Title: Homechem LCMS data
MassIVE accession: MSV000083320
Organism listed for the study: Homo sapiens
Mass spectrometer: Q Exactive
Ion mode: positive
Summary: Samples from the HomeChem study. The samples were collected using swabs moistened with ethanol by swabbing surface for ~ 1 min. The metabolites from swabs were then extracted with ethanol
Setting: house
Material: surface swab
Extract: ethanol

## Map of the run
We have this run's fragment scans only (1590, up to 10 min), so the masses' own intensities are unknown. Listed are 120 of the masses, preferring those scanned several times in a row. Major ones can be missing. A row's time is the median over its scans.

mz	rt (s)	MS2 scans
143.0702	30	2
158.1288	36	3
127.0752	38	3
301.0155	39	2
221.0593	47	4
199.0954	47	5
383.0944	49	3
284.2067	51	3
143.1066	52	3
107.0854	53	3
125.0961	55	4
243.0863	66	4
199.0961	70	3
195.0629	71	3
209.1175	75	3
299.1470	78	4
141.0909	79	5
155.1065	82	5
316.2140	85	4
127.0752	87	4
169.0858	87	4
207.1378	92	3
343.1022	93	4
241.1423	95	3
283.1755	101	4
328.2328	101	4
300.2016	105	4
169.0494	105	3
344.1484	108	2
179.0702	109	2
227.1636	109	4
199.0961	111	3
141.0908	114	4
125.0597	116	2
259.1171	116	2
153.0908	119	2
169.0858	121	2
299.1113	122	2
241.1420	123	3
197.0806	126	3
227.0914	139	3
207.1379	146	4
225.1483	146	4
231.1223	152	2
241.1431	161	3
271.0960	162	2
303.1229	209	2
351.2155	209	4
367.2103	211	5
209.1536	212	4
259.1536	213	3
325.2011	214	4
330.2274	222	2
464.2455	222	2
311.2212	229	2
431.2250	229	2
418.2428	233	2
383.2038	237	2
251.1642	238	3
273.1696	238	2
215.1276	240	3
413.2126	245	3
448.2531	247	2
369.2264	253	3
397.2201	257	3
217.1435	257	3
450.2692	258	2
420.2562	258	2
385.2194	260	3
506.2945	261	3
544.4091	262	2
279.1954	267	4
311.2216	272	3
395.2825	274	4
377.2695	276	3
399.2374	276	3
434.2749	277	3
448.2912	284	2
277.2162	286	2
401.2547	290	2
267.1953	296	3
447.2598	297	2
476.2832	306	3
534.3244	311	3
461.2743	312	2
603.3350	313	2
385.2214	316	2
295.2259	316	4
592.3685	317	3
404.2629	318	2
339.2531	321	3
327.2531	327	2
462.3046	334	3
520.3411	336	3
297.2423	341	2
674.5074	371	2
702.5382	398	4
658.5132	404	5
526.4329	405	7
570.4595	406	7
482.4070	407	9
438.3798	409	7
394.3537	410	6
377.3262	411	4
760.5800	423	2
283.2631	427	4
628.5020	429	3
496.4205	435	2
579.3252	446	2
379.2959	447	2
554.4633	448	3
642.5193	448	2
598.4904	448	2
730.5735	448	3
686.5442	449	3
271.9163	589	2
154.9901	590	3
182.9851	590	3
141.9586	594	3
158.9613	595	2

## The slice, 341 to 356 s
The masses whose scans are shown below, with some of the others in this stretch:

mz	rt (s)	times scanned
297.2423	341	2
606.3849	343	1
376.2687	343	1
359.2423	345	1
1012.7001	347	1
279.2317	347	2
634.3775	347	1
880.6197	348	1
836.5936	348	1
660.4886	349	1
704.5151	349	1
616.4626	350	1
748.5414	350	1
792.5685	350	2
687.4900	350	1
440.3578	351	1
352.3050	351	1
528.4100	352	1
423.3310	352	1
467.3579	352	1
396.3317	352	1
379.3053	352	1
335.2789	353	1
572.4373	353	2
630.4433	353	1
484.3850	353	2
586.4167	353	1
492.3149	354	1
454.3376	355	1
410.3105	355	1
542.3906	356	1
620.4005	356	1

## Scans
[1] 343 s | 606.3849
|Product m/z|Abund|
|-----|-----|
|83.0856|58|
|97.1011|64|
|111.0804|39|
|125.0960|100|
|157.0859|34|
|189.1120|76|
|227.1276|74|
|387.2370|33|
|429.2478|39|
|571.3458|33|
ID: Ion C30H56NO11+, likely [M+NH4]+ of C30H52O11; structure open.
Assigned peaks: 571.3458: C30H51O10+ (loss of H2O + NH3); 429.2478: C22H37O8+; 387.2370: C20H35O7+; 227.1276: C12H19O4+; 189.1120: C9H17O4+; 157.0859: C8H13O3+; 111.0804: C7H11O+; 97.1011: C7H13+; 83.0856: C6H11+

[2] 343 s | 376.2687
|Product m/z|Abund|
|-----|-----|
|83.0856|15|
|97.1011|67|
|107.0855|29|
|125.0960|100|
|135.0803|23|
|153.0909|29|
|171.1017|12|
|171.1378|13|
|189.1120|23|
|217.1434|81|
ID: Ion C19H38NO6+, likely [M+NH4]+ of C19H34O6; structure open.
Assigned peaks: 217.1434: C11H21O4+; 189.1120: C9H17O4+; 171.1378: C10H19O2+; 171.1017: C9H15O3+; 153.0909: C9H13O2+; 107.0855: C8H11+; 97.1011: C7H13+; 83.0856: C6H11+
Structure candidates for C19H34O6 [M+NH4]+, most likely first: CCOC(=O)CCCCCCCC(=O)OCCCCCCCC(=O)O (in silico), p=0.17; CCOC(=O)CCCCCCCOC(=O)CCCCCCCC(=O)O (in silico), p=0.03; none of these, p=0.80

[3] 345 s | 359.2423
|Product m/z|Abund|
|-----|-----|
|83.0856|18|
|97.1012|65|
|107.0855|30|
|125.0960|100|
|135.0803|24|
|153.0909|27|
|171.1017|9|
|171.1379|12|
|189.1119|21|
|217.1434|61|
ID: Comes out with scan 2, and the two masses fit one molecule, C19H34O6, as [M+NH4]+ there and [M+H]+ here. So this ion is probably C19H35O6+.
Assigned peaks: 217.1434: C11H21O4+; 189.1119: C9H17O4+; 171.1379: C10H19O2+; 171.1017: C9H15O3+; 153.0909: C9H13O2+; 107.0855: C8H11+; 97.1012: C7H13+; 83.0856: C6H11+
Structure candidates for C19H34O6 [M+H]+, most likely first: CCOC(=O)CCCCCCCC(=O)OCCCCCCCC(=O)O (in silico), p=0.15; CCOC(=O)CCCCCCCOC(=O)CCCCCCCC(=O)O (in silico), p=0.04; none of these, p=0.81

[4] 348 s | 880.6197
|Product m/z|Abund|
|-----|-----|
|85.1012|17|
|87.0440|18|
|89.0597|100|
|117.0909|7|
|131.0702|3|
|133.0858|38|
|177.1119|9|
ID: Ion C42H90NO17+, likely [M+NH4]+ of C42H86O17; structure open.
Assigned peaks: 177.1119: C8H17O4+; 133.0858: C6H13O3+; 117.0909: C6H13O2+; 89.0597: C4H9O2+; 87.0440: C4H7O2+; 85.1012: C6H13+

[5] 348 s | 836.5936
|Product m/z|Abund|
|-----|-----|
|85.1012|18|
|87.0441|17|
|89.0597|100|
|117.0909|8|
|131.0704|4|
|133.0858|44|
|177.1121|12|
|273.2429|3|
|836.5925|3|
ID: Ion C40H86NO16+, likely [M+NH4]+ of C40H82O16; structure open.
Assigned peaks: 836.5925: C40H86NO16+ (precursor); 177.1121: C8H17O4+; 133.0858: C6H13O3+; 117.0909: C6H13O2+; 89.0597: C4H9O2+; 87.0441: C4H7O2+; 85.1012: C6H13+
Structure candidates for C40H82O16 [M+NH4]+, most likely first: CCCCCCCCCCOCCOCCOCCOCCOCCOCCOCCOCCOCCOCCOCCOCCOCCOCCOCCO, p=0.43; none of these, p=0.57

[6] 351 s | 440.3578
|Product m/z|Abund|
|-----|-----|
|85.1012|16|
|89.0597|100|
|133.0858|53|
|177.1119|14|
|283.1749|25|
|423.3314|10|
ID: Ion C22H50NO7+, likely [M+NH4]+ of C22H46O7; structure open.
Assigned peaks: 423.3314: C22H47O7+ (loss of NH3); 283.1749: C12H27O7+; 177.1119: C8H17O4+; 133.0858: C6H13O3+; 89.0597: C4H9O2+; 85.1012: C6H13+
Structure candidates for C22H46O7 [M+NH4]+, most likely first: CCCCCCCCCCOCCOCCOCCOCCOCCOCCO, p=0.45; CC(C)CCCCCCCOCCOCCOCCOCCOCCOCCO, p=0.06; none of these, p=0.49

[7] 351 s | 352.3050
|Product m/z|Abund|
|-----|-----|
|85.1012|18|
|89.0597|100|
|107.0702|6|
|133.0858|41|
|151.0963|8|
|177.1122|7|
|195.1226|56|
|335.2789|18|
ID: Ion C18H42NO5+, likely [M+NH4]+ of C18H38O5; structure open.
Assigned peaks: 335.2789: C18H39O5+ (loss of NH3); 195.1226: C8H19O5+; 151.0963: C6H15O4+; 107.0702: C4H11O3+; 85.1012: C6H13+
Structure candidates for C18H38O5 [M+NH4]+, most likely first: 2-[2-[2-(2-decoxyethoxy)ethoxy]ethoxy]ethanol, CCCCCCCCCCOCCOCCOCCOCCO, p=0.37; 2-[2-[2-[2-(8-methylnonoxy)ethoxy]ethoxy]ethoxy]ethanol, CC(C)CCCCCCCOCCOCCOCCOCCO, p=0.05; none of these, p=0.58

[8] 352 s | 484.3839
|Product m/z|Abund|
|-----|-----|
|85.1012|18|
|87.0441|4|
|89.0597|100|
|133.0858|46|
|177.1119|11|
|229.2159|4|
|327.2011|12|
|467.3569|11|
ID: [M+NH4]+ of C24H50O8; a weak lead is CCCCCCCCCCOCCOCCOCCOCCOCCOCCOCCO or something close to it.
Assigned peaks: 467.3569: C24H51O8+ (loss of NH3); 327.2011: C14H31O8+; 177.1119: C8H17O4+; 133.0858: C6H13O3+; 89.0597: C4H9O2+; 85.1012: C6H13+

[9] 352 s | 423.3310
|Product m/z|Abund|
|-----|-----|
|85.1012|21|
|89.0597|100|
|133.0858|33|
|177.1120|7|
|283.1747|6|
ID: Elutes with scan 6, and the two masses fit one molecule, C22H46O7, as [M+NH4]+ there and [M+H]+ here. [M+H]+ of C22H46O7; a weak lead is CCCCCCCCCCOCCOCCOCCOCCOCCOCCO or something close to it. Likely class: Organooxygen compounds.
Assigned peaks: 283.1747: C12H27O7+; 177.1120: C8H17O4+; 133.0858: C6H13O3+; 89.0597: C4H9O2+; 85.1012: C6H13+

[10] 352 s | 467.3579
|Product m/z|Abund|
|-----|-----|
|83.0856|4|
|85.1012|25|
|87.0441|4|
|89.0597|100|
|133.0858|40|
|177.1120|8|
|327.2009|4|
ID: Appears at about the same time as scan 8, and the two masses fit one molecule, C24H50O8, as [M+NH4]+ there and [M+H]+ here. That would make the ion C24H51O8+.
Assigned peaks: 177.1120: C8H17O4+; 133.0858: C6H13O3+; 89.0597: C4H9O2+; 87.0441: C4H7O2+; 85.1012: C6H13+
Structure candidates for C24H50O8 [M+H]+, most likely first: CCCCCCCCCCOCCOCCOCCOCCOCCOCCOCCO, p=0.47; none of these, p=0.53

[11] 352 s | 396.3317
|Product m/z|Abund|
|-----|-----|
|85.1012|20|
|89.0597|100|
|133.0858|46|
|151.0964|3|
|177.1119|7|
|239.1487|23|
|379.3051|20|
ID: [M+NH4]+ of C20H42O6; a weak lead is 2-[2-[2-[2-(2-decoxyethoxy)ethoxy]ethoxy]ethoxy]ethanol, CCCCCCCCCCOCCOCCOCCOCCOCCO or something close to it.
Assigned peaks: 379.3051: C20H43O6+ (loss of NH3); 239.1487: C10H23O6+; 177.1119: C8H17O4+; 133.0858: C6H13O3+; 89.0597: C4H9O2+; 85.1012: C6H13+

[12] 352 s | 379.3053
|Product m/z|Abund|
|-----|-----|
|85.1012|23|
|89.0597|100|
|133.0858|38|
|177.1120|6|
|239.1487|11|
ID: Elutes with scan 11, and together they fit one molecule, C20H42O6, as [M+NH4]+ there and [M+H]+ here. That would make the ion C20H43O6+.
Assigned peaks: 239.1487: C10H23O6+; 177.1120: C8H17O4+; 133.0858: C6H13O3+; 89.0597: C4H9O2+; 85.1012: C6H13+

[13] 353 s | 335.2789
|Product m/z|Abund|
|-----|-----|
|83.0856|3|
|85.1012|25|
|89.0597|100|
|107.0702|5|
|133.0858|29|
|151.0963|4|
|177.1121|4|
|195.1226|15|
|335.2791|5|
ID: Comes out with scan 7, and the two masses fit one molecule, C18H38O5, as [M+NH4]+ there and [M+H]+ here. That would make the ion C18H39O5+.
Assigned peaks: 335.2791: C18H39O5+ (precursor); 195.1226: C8H19O5+; 107.0702: C4H11O3+; 85.1012: C6H13+

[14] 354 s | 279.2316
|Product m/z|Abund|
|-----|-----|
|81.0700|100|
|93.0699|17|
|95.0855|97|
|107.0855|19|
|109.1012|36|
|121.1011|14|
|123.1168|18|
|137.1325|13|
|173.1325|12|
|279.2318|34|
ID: C18H30O2, seen as [M+H]+: FA 18:3.
Assigned peaks: 279.2318: C18H31O2+ (precursor); 137.1325: C10H17+; 123.1168: C9H15+; 121.1011: C9H13+; 109.1012: C8H13+; 107.0855: C8H11+; 95.0855: C7H11+; 93.0699: C7H9+; 81.0700: C6H9+

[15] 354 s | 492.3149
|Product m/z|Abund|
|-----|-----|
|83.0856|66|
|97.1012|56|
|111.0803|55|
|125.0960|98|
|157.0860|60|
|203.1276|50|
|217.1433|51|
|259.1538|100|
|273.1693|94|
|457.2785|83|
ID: Ion C24H46NO9+, likely [M+NH4]+ of C24H42O9; structure open.
Assigned peaks: 457.2785: C24H41O8+ (loss of H2O + NH3); 273.1693: C14H25O5+; 259.1538: C13H23O5+; 217.1433: C11H21O4+; 203.1276: C10H19O4+; 157.0860: C8H13O3+; 111.0803: C7H11O+; 97.1012: C7H13+; 83.0856: C6H11+

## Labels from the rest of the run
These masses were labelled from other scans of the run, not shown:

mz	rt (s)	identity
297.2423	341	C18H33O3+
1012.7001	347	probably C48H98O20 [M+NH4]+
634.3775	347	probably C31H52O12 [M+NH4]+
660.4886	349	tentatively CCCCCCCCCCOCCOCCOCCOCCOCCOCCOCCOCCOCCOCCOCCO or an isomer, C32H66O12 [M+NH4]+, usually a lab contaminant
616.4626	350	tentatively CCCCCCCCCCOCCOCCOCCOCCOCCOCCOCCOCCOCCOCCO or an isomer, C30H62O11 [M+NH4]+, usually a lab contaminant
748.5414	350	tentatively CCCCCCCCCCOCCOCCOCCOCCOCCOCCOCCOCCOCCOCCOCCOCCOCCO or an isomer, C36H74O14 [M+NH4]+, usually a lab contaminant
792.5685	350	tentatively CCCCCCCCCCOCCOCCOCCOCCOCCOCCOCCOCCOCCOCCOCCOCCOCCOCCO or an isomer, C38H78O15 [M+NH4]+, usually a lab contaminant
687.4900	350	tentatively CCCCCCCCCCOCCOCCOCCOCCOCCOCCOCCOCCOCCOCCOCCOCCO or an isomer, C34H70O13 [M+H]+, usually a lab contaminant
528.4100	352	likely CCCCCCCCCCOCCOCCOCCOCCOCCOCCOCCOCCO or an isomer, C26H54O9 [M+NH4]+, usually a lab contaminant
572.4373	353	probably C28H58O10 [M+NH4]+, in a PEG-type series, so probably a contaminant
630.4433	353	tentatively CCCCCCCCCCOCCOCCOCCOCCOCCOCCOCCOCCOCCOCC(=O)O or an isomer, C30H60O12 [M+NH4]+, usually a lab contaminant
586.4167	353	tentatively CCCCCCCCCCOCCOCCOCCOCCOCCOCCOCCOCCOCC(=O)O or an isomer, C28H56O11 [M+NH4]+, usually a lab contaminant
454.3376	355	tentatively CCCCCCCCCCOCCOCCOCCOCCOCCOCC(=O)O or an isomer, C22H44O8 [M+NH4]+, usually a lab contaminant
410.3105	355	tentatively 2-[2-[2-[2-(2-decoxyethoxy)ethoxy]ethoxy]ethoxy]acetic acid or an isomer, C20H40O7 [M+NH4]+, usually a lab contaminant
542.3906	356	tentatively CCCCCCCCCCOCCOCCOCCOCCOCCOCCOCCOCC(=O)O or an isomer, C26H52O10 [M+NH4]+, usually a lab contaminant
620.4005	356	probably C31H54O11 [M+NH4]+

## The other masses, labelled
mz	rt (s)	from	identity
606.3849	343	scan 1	probably C30H52O11 [M+NH4]+
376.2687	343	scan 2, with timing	probably [M+NH4]+ of the molecule that gives 359.2423 (C19H34O6)
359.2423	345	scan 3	probably C19H34O6 [M+H]+
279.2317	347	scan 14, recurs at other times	putatively FA 18:3, C18H30O2 [M+H]+ (perhaps background, or a peak's tail)
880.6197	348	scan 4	probably C42H86O17 [M+NH4]+, in a PEG-type series, so probably a contaminant
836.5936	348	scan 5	probably C40H82O16 [M+NH4]+, in a PEG-type series, so probably a contaminant
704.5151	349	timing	probably [M+NH4]+ of the molecule that gives 687.4900 (C34H70O13), usually a lab contaminant
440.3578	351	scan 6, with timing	probably [M+NH4]+ of the molecule that gives 423.3310 (tentatively CCCCCCCCCCOCCOCCOCCOCCOCCOCCO or an isomer), usually a lab contaminant
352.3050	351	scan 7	probably C18H38O5 [M+NH4]+, in a PEG-type series, so probably a contaminant
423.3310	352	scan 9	tentatively CCCCCCCCCCOCCOCCOCCOCCOCCOCCO or an isomer, C22H46O7 [M+H]+, usually a lab contaminant
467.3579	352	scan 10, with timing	probably [M+H]+ of the molecule that gives 484.3850 (tentatively CCCCCCCCCCOCCOCCOCCOCCOCCOCCOCCO or an isomer), usually a lab contaminant
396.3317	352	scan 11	tentatively 2-[2-[2-[2-(2-decoxyethoxy)ethoxy]ethoxy]ethoxy]ethanol or an isomer, C20H42O6 [M+NH4]+, usually a lab contaminant
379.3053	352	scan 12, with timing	probably [M+H]+ of the molecule that gives 396.3317 (C20H42O6), usually a lab contaminant
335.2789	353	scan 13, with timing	probably [M+H]+ of the molecule that gives 352.3050 (C18H38O5), in a PEG-type series, so probably a contaminant
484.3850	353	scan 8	tentatively CCCCCCCCCCOCCOCCOCCOCCOCCOCCOCCO or an isomer, C24H50O8 [M+NH4]+, usually a lab contaminant
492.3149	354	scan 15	probably C24H42O9 [M+NH4]+

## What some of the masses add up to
- At 345 s, 2 masses probably come from one molecule, C19H34O6: 359.2423 [M+H]+ and 376.2687 [M+NH4]+.
- At 350 s, 2 masses probably come from one molecule, tentatively CCCCCCCCCCOCCOCCOCCOCCOCCOCCOCCOCCOCCOCCOCCOCCO or an isomer (C34H70O13), usually a lab contaminant: 687.4900 [M+H]+ and 704.5151 [M+NH4]+.
- At 351 s, 2 masses probably come from one molecule, C18H38O5, in a PEG-type series, so probably a contaminant: 352.3050 [M+NH4]+ and 335.2789 [M+H]+.
- At 352 s, 2 masses probably come from one molecule, tentatively CCCCCCCCCCOCCOCCOCCOCCOCCOCCO or an isomer (C22H46O7), usually a lab contaminant: 423.3310 [M+H]+ and 440.3578 [M+NH4]+.
- At 352 s, 2 masses probably come from one molecule, tentatively 2-[2-[2-[2-(2-decoxyethoxy)ethoxy]ethoxy]ethoxy]ethanol or an isomer (C20H42O6), usually a lab contaminant: 396.3317 [M+NH4]+ and 379.3053 [M+H]+.
- At 353 s, 2 masses probably come from one molecule, tentatively CCCCCCCCCCOCCOCCOCCOCCOCCOCCOCCO or an isomer (C24H50O8), usually a lab contaminant: 484.3850 [M+NH4]+ and 467.3579 [M+H]+.